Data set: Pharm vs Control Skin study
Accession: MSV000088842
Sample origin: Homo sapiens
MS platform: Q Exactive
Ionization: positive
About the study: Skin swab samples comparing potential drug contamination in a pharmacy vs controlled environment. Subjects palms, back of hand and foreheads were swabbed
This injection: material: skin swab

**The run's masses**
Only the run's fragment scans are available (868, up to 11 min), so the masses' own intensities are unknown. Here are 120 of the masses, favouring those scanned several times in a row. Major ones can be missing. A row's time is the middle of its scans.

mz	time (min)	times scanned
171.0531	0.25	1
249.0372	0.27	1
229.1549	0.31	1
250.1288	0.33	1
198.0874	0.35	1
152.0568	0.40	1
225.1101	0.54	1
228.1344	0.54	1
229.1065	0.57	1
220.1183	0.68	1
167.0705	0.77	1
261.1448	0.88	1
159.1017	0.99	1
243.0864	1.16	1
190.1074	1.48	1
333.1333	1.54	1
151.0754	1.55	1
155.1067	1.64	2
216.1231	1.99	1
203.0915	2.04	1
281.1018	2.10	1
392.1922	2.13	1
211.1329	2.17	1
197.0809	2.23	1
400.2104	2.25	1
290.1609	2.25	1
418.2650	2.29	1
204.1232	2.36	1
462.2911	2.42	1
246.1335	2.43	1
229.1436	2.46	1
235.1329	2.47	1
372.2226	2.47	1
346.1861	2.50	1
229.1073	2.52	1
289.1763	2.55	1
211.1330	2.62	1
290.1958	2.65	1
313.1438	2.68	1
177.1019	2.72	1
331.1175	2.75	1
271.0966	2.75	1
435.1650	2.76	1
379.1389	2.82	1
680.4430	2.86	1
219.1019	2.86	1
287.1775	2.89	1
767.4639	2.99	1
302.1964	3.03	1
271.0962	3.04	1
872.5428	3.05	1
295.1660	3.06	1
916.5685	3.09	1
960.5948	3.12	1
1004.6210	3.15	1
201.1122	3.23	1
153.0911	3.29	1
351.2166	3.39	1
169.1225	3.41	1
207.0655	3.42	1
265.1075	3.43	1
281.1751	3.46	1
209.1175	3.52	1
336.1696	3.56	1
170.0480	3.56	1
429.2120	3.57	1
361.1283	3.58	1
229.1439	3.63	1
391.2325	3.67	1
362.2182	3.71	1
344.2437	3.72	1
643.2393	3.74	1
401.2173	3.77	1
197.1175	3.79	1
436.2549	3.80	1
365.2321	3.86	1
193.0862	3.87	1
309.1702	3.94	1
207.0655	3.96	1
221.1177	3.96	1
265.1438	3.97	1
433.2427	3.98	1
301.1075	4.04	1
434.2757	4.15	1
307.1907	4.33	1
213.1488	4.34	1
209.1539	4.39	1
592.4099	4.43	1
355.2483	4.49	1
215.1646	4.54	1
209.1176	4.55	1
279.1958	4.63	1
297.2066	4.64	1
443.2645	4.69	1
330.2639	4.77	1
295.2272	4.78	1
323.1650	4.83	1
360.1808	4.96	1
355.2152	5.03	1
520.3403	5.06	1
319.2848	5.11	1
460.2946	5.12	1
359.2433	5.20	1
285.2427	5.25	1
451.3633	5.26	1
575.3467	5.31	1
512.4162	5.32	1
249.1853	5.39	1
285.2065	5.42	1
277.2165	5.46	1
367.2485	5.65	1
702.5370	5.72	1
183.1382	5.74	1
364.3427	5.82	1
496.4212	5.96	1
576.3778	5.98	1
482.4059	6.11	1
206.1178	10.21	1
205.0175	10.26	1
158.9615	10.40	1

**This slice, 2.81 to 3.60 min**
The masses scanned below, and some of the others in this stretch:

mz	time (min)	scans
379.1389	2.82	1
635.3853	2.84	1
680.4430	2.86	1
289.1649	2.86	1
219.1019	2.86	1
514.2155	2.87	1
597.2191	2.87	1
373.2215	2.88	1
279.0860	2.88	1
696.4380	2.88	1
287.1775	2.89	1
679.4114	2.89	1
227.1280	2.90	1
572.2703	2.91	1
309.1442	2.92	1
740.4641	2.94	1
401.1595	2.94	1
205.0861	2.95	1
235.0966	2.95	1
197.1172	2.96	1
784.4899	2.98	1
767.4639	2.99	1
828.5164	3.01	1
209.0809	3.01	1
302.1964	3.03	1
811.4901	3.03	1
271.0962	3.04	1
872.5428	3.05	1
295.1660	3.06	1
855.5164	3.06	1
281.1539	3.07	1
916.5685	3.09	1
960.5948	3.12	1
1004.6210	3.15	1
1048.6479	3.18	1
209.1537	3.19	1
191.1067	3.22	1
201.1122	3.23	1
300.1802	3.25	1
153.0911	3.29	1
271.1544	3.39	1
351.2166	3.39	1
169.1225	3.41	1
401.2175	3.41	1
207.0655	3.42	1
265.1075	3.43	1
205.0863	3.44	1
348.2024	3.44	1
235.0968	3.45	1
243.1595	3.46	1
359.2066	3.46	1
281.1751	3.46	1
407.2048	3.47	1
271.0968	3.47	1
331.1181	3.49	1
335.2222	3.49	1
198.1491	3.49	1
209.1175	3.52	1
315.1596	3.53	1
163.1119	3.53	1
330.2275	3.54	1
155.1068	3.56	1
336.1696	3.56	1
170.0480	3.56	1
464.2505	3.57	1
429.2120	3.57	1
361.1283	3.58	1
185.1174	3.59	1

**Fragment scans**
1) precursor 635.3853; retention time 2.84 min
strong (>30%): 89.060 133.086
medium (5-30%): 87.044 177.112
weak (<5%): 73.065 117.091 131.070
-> [M+H]+ of C28H58O15, probably HO-PEG14-OH, OCCOCCOCCOCCOCCOCCOCCOCCOCCOCCOCCOCCOCCOCCO. Confidence 0.83. Likely class: Organooxygen compounds.
Fragment ions:
- 87.044: C4H7O2+
- 89.060: C4H9O2+
- 131.070: C6H11O3+
- 133.086: C6H13O3+
- 177.112: C8H17O4+
Structure candidates for C28H58O15 [M+H]+, most likely first:
- HO-PEG14-OH, OCCOCCOCCOCCOCCOCCOCCOCCOCCOCCOCCOCCOCCOCCO, p=0.83
- none of these, p=0.17

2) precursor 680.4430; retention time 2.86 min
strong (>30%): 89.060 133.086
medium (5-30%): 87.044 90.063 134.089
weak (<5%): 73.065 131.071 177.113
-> C30H66NO15+; most likely C30H62O15 as [M+NH4]+. No structure assigned. Confidence 0.86. Likely class: Organooxygen compounds.
Fragment ions:
- 87.044: C4H7O2+
- 89.060: C4H9O2+
- 133.086: C6H13O3+
- 177.113: C8H17O4+
Structure candidates for C30H62O15 [M+NH4]+, most likely first:
- CCOCCOCCOCCOCCOCCOCCOCCOCCOCCOCCOCCOCCOCCOCCO, p=0.43
- OCCOCCOCCOCCOCCOCCOCCCCOCCOCCOCCOCCOCCOCCOCCO, p=0.17
- none of these, p=0.40

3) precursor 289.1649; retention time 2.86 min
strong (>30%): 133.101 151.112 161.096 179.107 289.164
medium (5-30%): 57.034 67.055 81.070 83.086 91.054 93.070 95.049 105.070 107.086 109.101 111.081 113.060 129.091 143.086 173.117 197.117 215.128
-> Tentatively the lipid MG 11:2;O2 (C14H24O6, [M+H]+). Confidence 0.56.
Fragment ions:
- 57.034: C3H5O+
- 67.055: C5H7+
- 81.070: C6H9+
- 83.086: C6H11+
- 91.054: C7H7+
- 93.070: C7H9+
- 95.049: C6H7O+
- 105.070: C8H9+
- 107.086: C8H11+
- 109.101: C8H13+
- 111.081: C7H11O+
- 113.060: C6H9O2+
- 129.091: C7H13O2+
- 133.101: C10H13+
- 143.086: C11H11+
- 151.112: C10H15O+
- 161.096: C11H13O+
- 173.117: C9H17O3+
- 179.107: C11H15O2+
- 197.117: C11H17O3+ (loss of C3H8O3)
- 215.128: C11H19O4+ (loss of C3H6O2)
- 289.164: precursor

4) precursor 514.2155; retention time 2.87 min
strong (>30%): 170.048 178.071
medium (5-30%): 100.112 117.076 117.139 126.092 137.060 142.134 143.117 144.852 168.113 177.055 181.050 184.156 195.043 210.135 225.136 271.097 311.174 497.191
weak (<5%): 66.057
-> By mass alone: 168.113 C8H14N3O+, 142.134 C7H16N3+, 137.060 C8H9O2+, 117.139 C6H17N2+, 100.112 C6H14N+. Formula candidates: C22H36N5O5S2+, score 0.12. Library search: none.

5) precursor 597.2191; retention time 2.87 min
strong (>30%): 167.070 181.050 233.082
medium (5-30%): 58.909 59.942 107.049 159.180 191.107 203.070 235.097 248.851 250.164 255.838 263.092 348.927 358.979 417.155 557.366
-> [M+H]+ of C28H36O14; a weak lead is COc1cc(C(=O)C2COC(c3cc(OC)c(OC4OC(CO)C(O)C(O)C4O)c(OC)c3)C2CO)cc(OC)c1O or something close to it. Confidence 0.51.
Fragment ions:
- 107.049: C7H7O+
- 167.070: C9H11O3+
- 181.050: C9H9O4+
- 191.107: C12H15O2+
- 203.070: C12H11O3+
- 233.082: C13H13O4+
- 235.097: C13H15O4+
- 263.092: C14H15O5+
- 417.155: C22H25O8+

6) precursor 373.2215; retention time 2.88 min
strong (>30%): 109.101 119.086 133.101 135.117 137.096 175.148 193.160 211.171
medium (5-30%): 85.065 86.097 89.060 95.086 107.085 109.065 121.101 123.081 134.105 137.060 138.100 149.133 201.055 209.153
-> By mass alone: 149.133 C11H17+, 137.096 C9H13O+, 137.060 C8H9O2+, 135.117 C10H15+, 133.101 C10H13+, 123.081 C8H11O+, 121.101 C9H13+, 119.086 C9H11+, 109.101 C8H13+, 109.065 C7H9O+, 107.085 C8H11+, 95.086 C7H11+, 89.060 C4H9O2+, 86.097 C5H12N+, 85.065 C5H9O+. No formula scored well. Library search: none.

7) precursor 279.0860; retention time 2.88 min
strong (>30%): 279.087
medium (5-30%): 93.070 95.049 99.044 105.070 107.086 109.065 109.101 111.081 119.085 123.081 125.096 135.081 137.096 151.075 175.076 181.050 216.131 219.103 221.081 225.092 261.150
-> Formula candidates: C14H15O6+, score 0.52. If right, neutral C14H14O6, [M+H]+. Assuming C14H15O6+: peaks explained: 221.081 C12H13O4+, 181.050 C9H9O4+, 175.076 C11H11O2+, 151.075 C9H11O2+, 135.081 C9H11O+, 123.081 C8H11O+, 119.085 C9H11+, 111.081 C7H11O+, 109.065 C7H9O+, 107.086 C8H11+, 105.070 C8H9+, 99.044 C5H7O2+, 95.049 C6H7O+, 93.070 C7H9+. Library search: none.

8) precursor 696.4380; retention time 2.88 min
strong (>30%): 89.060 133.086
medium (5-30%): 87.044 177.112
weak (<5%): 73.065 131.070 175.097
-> [M+NH4]+ of C30H62O16, probably HO-PEG15-OH, OCCOCCOCCOCCOCCOCCOCCOCCOCCOCCOCCOCCOCCOCCOCCO. Confidence 0.89.
Fragment ions:
- 87.044: C4H7O2+
- 89.060: C4H9O2+
- 133.086: C6H13O3+
- 177.112: C8H17O4+
Structure candidates for C30H62O16 [M+NH4]+, most likely first:
- HO-PEG15-OH, OCCOCCOCCOCCOCCOCCOCCOCCOCCOCCOCCOCCOCCOCCOCCO, p=0.89
- none of these, p=0.11

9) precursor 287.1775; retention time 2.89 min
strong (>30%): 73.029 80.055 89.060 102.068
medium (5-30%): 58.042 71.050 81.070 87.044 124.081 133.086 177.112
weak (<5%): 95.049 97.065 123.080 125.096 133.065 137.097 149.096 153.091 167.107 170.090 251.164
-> By mass alone: 89.060 C4H9O2+, 87.044 C4H7O2+, 81.070 C6H9+, 73.029 C3H5O2+, 71.050 C4H7O+. Commonly read as 89.060 (polyethylene glycol unit), though other structures fit. No formula scored well. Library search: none.

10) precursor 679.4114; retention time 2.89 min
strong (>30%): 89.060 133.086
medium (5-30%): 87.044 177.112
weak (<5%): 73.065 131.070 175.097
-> Comes out with scan 8, and together they fit one molecule, C30H62O16, as [M+NH4]+ there and [M+H]+ here. [M+H]+ of C30H62O16, probably HO-PEG15-OH, OCCOCCOCCOCCOCCOCCOCCOCCOCCOCCOCCOCCOCCOCCOCCO. Confidence 0.86. Likely class: Organooxygen compounds.
Fragment ions:
- 87.044: C4H7O2+
- 89.060: C4H9O2+
- 131.070: C6H11O3+
- 133.086: C6H13O3+
- 177.112: C8H17O4+
Structure candidates for C30H62O16 [M+H]+, most likely first:
- HO-PEG15-OH, OCCOCCOCCOCCOCCOCCOCCOCCOCCOCCOCCOCCOCCOCCOCCO, p=0.86
- none of these, p=0.14

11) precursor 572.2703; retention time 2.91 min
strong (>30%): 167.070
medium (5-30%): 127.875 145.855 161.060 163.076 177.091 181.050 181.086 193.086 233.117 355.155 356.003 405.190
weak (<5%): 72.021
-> [M+NH4]+ of C27H38O12; a weak lead is Ssioriside, COc1cc(CC(CO)C(COC2OCC(O)C(O)C2O)Cc2cc(OC)c(O)c(OC)c2)cc(OC)c1O or something close to it. Confidence 0.66.
Fragment ions:
- 161.060: C10H9O2+
- 163.076: C10H11O2+
- 167.070: C9H11O3+
- 177.091: C11H13O2+
- 181.050: C9H9O4+
- 181.086: C10H13O3+
- 193.086: C11H13O3+
- 233.117: C14H17O3+

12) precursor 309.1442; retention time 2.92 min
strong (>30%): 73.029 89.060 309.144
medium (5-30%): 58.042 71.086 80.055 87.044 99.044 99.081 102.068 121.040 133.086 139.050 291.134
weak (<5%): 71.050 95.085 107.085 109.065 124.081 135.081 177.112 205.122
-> C15H21N2O5+; most likely C15H20N2O5 as [M+H]+. No structure assigned. This scan alone may not settle the call. Confidence 0.76.
Fragment ions:
- 71.050: C4H7O+
- 71.086: C5H11+
- 73.029: C3H5O2+
- 87.044: C4H7O2+
- 89.060: C4H9O2+
- 95.085: C7H11+
- 99.044: C5H7O2+
- 99.081: C6H11O+
- 107.085: C8H11+
- 109.065: C7H9O+
- 121.040: C6H5N2O+
- 133.086: C6H13O3+
- 135.081: C9H11O+
- 139.050: C6H7N2O2+
- 177.112: C8H17O4+
- 205.122: C13H17O2+
- 291.134: C15H19N2O4+ (loss of H2O)
- 309.144: precursor

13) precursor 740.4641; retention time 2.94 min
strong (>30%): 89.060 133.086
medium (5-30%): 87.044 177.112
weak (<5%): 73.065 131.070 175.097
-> [M+NH4]+ of C32H66O17, probably HO-PEG16-OH, OCCOCCOCCOCCOCCOCCOCCOCCOCCOCCOCCOCCOCCOCCOCCOCCO. Confidence 0.84. Likely class: Organooxygen compounds.
Fragment ions:
- 87.044: C4H7O2+
- 89.060: C4H9O2+
- 133.086: C6H13O3+
- 177.112: C8H17O4+
Structure candidates for C32H66O17 [M+NH4]+, most likely first:
- HO-PEG16-OH, OCCOCCOCCOCCOCCOCCOCCOCCOCCOCCOCCOCCOCCOCCOCCOCCO, p=0.84
- none of these, p=0.16

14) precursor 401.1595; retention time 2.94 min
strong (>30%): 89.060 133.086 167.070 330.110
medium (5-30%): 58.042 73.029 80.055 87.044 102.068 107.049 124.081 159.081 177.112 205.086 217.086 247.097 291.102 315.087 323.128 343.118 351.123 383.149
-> Reads as calcium adduct ion (CaC16H29N2O7+). Confidence 0.58.

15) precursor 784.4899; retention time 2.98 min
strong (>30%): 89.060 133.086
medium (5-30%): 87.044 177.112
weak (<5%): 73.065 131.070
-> [M+NH4]+ of C34H70O18, probably HO-PEG17-OH, OCCOCCOCCOCCOCCOCCOCCOCCOCCOCCOCCOCCOCCOCCOCCOCCOCCO. Confidence 0.87. Likely class: Organooxygen compounds.
Fragment ions:
- 87.044: C4H7O2+
- 89.060: C4H9O2+
- 133.086: C6H13O3+
- 177.112: C8H17O4+
Structure candidates for C34H70O18 [M+NH4]+, most likely first:
- HO-PEG17-OH, OCCOCCOCCOCCOCCOCCOCCOCCOCCOCCOCCOCCOCCOCCOCCOCCOCCO, p=0.87
- none of these, p=0.13

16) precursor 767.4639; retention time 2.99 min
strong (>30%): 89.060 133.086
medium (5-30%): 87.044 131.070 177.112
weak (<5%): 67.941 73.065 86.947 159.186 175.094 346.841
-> Comes out with scan 15, and together they fit one molecule, C34H70O18, as [M+NH4]+ there and [M+H]+ here. [M+H]+ of C34H70O18, probably HO-PEG17-OH, OCCOCCOCCOCCOCCOCCOCCOCCOCCOCCOCCOCCOCCOCCOCCOCCOCCO. Confidence 0.80. Likely class: Organooxygen compounds.
Fragment ions:
- 87.044: C4H7O2+
- 89.060: C4H9O2+
- 131.070: C6H11O3+
- 133.086: C6H13O3+
- 177.112: C8H17O4+
Structure candidates for C34H70O18 [M+H]+, most likely first:
- HO-PEG17-OH, OCCOCCOCCOCCOCCOCCOCCOCCOCCOCCOCCOCCOCCOCCOCCOCCOCCO, p=0.80
- none of these, p=0.20

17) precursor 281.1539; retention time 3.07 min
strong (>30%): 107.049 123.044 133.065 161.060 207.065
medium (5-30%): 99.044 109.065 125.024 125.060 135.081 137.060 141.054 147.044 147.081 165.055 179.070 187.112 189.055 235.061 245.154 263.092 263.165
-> Best ion formula, uncertain: C19H21O2+. Confidence 0.56.
Fragment ions:
- 99.044: C5H7O2+
- 107.049: C7H7O+
- 109.065: C7H9O+
- 123.044: C7H7O2+
- 125.060: C7H9O2+
- 133.065: C9H9O+
- 135.081: C9H11O+
- 137.060: C8H9O2+
- 147.044: C9H7O2+
- 147.081: C10H11O+
- 161.060: C10H9O2+
- 187.112: C13H15O+ (loss of C6H6O)

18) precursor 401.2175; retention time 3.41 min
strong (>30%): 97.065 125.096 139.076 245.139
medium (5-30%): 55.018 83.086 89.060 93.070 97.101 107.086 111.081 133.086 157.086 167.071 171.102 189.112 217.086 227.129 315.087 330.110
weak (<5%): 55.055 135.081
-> Best ion formula, uncertain: C20H33O8+. The call may need more than this one scan. Confidence 0.61.
Fragment ions:
- 55.018: C3H3O+
- 55.055: C4H7+
- 83.086: C6H11+
- 89.060: C4H9O2+
- 93.070: C7H9+
- 97.065: C6H9O+
- 97.101: C7H13+
- 107.086: C8H11+
- 111.081: C7H11O+
- 125.096: C8H13O+
- 133.086: C6H13O3+
- 135.081: C9H11O+
- 139.076: C8H11O2+
- 157.086: C8H13O3+
- 167.071: C9H11O3+
- 171.102: C9H15O3+
- 189.112: C9H17O4+
- 217.086: C13H13O3+
- 227.129: C12H19O4+
- 245.139: C12H21O5+

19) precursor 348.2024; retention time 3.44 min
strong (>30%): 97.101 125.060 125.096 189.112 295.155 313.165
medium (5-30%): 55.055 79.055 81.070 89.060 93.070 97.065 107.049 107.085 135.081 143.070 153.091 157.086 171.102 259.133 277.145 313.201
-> Best ion formula, uncertain: C16H30NO7+.
Fragment ions:
- 55.055: C4H7+
- 79.055: C6H7+
- 81.070: C6H9+
- 89.060: C4H9O2+
- 93.070: C7H9+
- 97.065: C6H9O+
- 97.101: C7H13+
- 107.049: C7H7O+
- 107.085: C8H11+
- 125.060: C7H9O2+
- 125.096: C8H13O+
- 135.081: C9H11O+
- 143.070: C7H11O3+
- 153.091: C9H13O2+
- 157.086: C8H13O3+
- 171.102: C9H15O3+
- 189.112: C9H17O4+
- 259.133: C16H19O3+
- 295.155: C16H23O5+ (loss of 2 H2O + NH3)
- 313.165: C16H25O6+ (loss of H2O + NH3)

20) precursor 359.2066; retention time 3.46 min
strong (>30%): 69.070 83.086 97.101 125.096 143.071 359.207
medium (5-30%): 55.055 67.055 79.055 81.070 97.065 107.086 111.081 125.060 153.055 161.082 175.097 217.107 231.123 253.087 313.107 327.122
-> C18H31O7+; most likely C18H30O7 as [M+H]+. No structure assigned. Confidence 0.82.
Fragment ions:
- 55.055: C4H7+
- 67.055: C5H7+
- 69.070: C5H9+
- 79.055: C6H7+
- 81.070: C6H9+
- 83.086: C6H11+
- 97.065: C6H9O+
- 97.101: C7H13+
- 107.086: C8H11+
- 111.081: C7H11O+
- 125.060: C7H9O2+
- 125.096: C8H13O+
- 143.071: C7H11O3+
- 153.055: C8H9O3+
- 161.082: C7H13O4+
- 175.097: C8H15O4+
- 217.107: C10H17O5+
- 231.123: C11H19O5+
- 359.207: precursor
Structure candidates for C18H30O7 [M+H]+, most likely first:
- 9-[(8-carboxyoctanoyl)oxy]-9-oxononanoic acid, O=C(O)CCCCCCCC(=O)OC(=O)CCCCCCCC(=O)O, p=0.13
- none of these, p=0.87

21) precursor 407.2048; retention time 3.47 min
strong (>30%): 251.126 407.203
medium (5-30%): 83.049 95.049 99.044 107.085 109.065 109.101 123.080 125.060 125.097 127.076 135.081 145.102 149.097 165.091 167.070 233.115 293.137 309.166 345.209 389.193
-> Best ion formula, uncertain: C20H32NaO7+. This scan alone may not settle the call. Confidence 0.67.
Fragment ions:
- 83.049: C5H7O+
- 95.049: C6H7O+
- 99.044: C5H7O2+
- 107.085: C8H11+
- 109.065: C7H9O+
- 109.101: C8H13+
- 123.080: C8H11O+
- 125.060: C7H9O2+
- 125.097: C8H13O+
- 127.076: C7H11O2+
- 135.081: C9H11O+
- 145.102: C11H13+
- 149.097: C10H13O+
- 165.091: C10H13O2+
- 167.070: C9H11O3+
- 233.115: C12H18NaO3+
- 251.126: C12H20NaO4+
- 293.137: C14H22NaO5+
- 389.193: C20H30NaO6+ (loss of H2O)
- 407.203: precursor

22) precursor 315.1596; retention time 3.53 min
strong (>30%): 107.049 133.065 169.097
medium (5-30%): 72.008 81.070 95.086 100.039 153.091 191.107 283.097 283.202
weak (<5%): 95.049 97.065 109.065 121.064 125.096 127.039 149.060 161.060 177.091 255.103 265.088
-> [M+H]+ of C19H22O4; a weak lead is Platyphyllonol, O=C(CCc1ccc(O)cc1)CC(O)CCc1ccc(O)cc1 or something close to it. Confidence 0.55.
Fragment ions:
- 81.070: C6H9+
- 95.086: C7H11+
- 107.049: C7H7O+
- 109.065: C7H9O+
- 121.064: C8H9O+
- 133.065: C9H9O+
- 153.091: C9H13O2+
- 161.060: C10H9O2+
- 191.107: C12H15O2+
- 255.103: C16H15O3+ (loss of C3H8O)
Structure candidates for C19H22O4 [M+H]+, most likely first:
- Platyphyllonol, O=C(CCc1ccc(O)cc1)CC(O)CCc1ccc(O)cc1, p=0.15
- none of these, p=0.85

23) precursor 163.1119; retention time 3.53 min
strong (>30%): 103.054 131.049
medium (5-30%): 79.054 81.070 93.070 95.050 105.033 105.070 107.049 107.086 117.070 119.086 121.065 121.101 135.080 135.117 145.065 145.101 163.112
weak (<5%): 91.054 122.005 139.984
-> Composition C11H15O+; not identified further. Confidence 1.00.
Fragment ions:
- 79.054: C6H7+ (loss of C5H8O)
- 81.070: C6H9+ (loss of C5H6O)
- 93.070: C7H9+ (loss of C4H6O)
- 95.050: C6H7O+ (loss of C5H8)
- 103.054: C8H7+ (loss of C3H8O)
- 105.033: C7H5O+ (loss of C4H10)
- 105.070: C8H9+ (loss of C3H6O)
- 107.049: C7H7O+ (loss of C4H8)
- 107.086: C8H11+ (loss of C3H4O)
- 117.070: C9H9+ (loss of C2H6O)
- 119.086: C9H11+ (loss of C2H4O)
- 121.065: C8H9O+ (loss of C3H6)
- 121.101: C9H13+ (loss of C2H2O)
- 135.080: C9H11O+ (loss of C2H4)
- 135.117: C10H15+ (loss of CO)
- 145.101: C11H13+ (loss of H2O)
- 163.112: precursor
Structure candidates for C11H16O2 [M+H-H2O]+, most likely first:
- Dihydroactinidiolide, CC1(C)CCCC2(C)OC(=O)C=C12, p=0.04
- 3-hydroxy-3,7-dimethyl-2,3a,4,7a-tetrahydro-1H-inden-5-one, CC1=CC(=O)CC2C1CCC2(C)O, p=0.04
- CCC(O)C=CC=CC=CC(C)=O (in silico), p=0.03
- none of these, p=0.89

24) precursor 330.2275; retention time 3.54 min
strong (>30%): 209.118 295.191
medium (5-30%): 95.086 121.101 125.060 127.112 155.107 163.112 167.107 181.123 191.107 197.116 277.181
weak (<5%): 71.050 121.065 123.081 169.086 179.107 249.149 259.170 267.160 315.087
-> C17H32NO5+; most likely C17H28O5 as [M+NH4]+. No structure assigned. Much of the strong signal is not assigned to this ion.

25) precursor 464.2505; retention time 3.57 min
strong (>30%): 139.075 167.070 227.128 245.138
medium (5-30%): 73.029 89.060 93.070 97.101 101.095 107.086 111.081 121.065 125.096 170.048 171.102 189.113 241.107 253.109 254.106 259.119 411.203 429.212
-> Best ion formula, uncertain: C21H38NO10+.
Fragment ions:
- 73.029: C3H5O2+
- 89.060: C4H9O2+
- 93.070: C7H9+
- 97.101: C7H13+
- 107.086: C8H11+
- 111.081: C7H11O+
- 121.065: C8H9O+
- 125.096: C8H13O+
- 139.075: C8H11O2+
- 167.070: C9H11O3+
- 171.102: C9H15O3+
- 189.113: C9H17O4+
- 227.128: C12H19O4+
- 241.107: C12H17O5+
- 245.138: C12H21O5+
- 253.109: C16H15NO2+•
- 259.119: C12H19O6+
- 411.203: C21H31O8+ (loss of 2 H2O + NH3)
- 429.212: C21H33O9+ (loss of H2O + NH3)

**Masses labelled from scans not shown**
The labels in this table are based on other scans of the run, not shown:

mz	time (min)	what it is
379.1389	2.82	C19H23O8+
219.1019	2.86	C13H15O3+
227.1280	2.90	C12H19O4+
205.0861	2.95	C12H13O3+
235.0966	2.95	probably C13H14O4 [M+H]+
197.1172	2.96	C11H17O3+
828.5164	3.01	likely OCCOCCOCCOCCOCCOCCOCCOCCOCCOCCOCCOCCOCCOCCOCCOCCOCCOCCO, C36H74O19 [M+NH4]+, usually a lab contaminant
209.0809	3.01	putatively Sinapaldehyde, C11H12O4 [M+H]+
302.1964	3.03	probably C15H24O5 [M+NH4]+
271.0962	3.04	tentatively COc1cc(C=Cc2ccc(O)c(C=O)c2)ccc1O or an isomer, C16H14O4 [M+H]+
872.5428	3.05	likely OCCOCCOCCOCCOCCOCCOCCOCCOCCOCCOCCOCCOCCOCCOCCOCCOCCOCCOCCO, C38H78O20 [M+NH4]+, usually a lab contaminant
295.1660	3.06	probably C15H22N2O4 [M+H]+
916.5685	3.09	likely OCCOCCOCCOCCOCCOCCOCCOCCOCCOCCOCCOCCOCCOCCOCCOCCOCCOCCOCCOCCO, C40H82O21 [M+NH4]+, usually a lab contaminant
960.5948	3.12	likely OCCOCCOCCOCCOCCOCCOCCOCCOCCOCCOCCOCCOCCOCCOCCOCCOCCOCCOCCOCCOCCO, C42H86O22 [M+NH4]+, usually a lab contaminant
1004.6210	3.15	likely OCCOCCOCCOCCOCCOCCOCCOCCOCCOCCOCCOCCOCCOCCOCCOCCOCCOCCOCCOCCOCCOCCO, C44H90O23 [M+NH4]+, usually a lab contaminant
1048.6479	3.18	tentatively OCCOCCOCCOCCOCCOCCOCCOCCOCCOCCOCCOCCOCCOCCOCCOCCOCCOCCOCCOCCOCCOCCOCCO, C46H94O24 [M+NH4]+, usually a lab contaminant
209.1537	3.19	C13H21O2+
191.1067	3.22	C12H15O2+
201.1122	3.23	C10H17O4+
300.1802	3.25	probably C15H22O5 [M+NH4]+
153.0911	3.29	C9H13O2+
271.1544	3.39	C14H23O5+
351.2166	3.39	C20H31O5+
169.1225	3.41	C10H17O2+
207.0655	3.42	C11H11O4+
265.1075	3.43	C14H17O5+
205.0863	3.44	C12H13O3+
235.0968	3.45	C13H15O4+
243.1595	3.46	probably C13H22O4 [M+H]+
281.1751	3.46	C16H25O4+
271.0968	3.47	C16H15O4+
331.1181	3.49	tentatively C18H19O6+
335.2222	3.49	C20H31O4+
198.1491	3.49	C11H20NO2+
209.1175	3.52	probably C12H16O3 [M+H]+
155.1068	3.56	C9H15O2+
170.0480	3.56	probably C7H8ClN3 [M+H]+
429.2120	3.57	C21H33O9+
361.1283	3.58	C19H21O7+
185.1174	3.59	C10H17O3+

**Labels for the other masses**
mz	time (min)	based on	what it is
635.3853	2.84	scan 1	likely HO-PEG14-OH, C28H58O15 [M+H]+, usually a lab contaminant
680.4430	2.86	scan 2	probably C30H62O15 [M+NH4]+, in a PEG-type series, so probably a contaminant
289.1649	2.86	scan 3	tentatively MG 11:2;O2, C14H24O6 [M+H]+
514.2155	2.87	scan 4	no label
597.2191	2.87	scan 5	tentatively COc1cc(C(=O)C2COC(c3cc(OC)c(OC4OC(CO)C(O)C(O)C4O)c(OC)c3)C2CO)cc(OC)c1O or an isomer, C28H36O14 [M+H]+
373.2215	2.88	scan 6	no label
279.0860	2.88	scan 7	no label
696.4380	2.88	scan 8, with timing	probably [M+NH4]+ of the molecule that gives 679.4114 (likely HO-PEG15-OH), usually a lab contaminant
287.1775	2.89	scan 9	no label
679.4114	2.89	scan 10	likely HO-PEG15-OH, C30H62O16 [M+H]+, usually a lab contaminant
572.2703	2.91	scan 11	tentatively Ssioriside or an isomer, C27H38O12 [M+NH4]+
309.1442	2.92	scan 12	probably C15H20N2O5 [M+H]+
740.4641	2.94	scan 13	likely HO-PEG16-OH, C32H66O17 [M+NH4]+, usually a lab contaminant
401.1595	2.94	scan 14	probably a calcium adduct ion
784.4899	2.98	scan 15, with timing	probably [M+NH4]+ of the molecule that gives 767.4639 (likely HO-PEG17-OH), usually a lab contaminant
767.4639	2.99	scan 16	likely HO-PEG17-OH, C34H70O18 [M+H]+, usually a lab contaminant
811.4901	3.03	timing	probably [M+H]+ of the molecule that gives 828.5164 (C36H74O19), usually a lab contaminant
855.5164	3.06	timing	probably [M+H]+ of the molecule that gives 872.5428 (C38H78O20), usually a lab contaminant
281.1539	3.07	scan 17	tentatively C19H21O2+
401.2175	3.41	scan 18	tentatively C20H33O8+
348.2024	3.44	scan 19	tentatively C16H30NO7+
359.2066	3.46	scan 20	probably C18H30O7 [M+H]+
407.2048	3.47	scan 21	tentatively C20H32NaO7+
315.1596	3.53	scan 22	tentatively Platyphyllonol or an isomer, C19H22O4 [M+H]+
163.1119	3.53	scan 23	C11H15O+
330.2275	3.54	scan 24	probably C17H28O5 [M+NH4]+ (the spectrum may be mixed)
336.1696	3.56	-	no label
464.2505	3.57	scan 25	tentatively C21H38NO10+

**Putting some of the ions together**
- At 2.89 min, 2 masses probably come from one molecule, likely HO-PEG15-OH (C30H62O16), usually a lab contaminant: 679.4114 [M+H]+ and 696.4380 [M+NH4]+.
- At 2.99 min, 2 masses probably come from one molecule, likely HO-PEG17-OH (C34H70O18), usually a lab contaminant: 767.4639 [M+H]+ and 784.4899 [M+NH4]+.
- At 3.01 min, 2 masses probably come from one molecule, likely OCCOCCOCCOCCOCCOCCOCCOCCOCCOCCOCCOCCOCCOCCOCCOCCOCCOCCO (C36H74O19), usually a lab contaminant: 828.5164 [M+NH4]+ and 811.4901 [M+H]+.
- At 3.05 min, 2 masses probably come from one molecule, likely OCCOCCOCCOCCOCCOCCOCCOCCOCCOCCOCCOCCOCCOCCOCCOCCOCCOCCOCCO (C38H78O20), usually a lab contaminant: 872.5428 [M+NH4]+ and 855.5164 [M+H]+.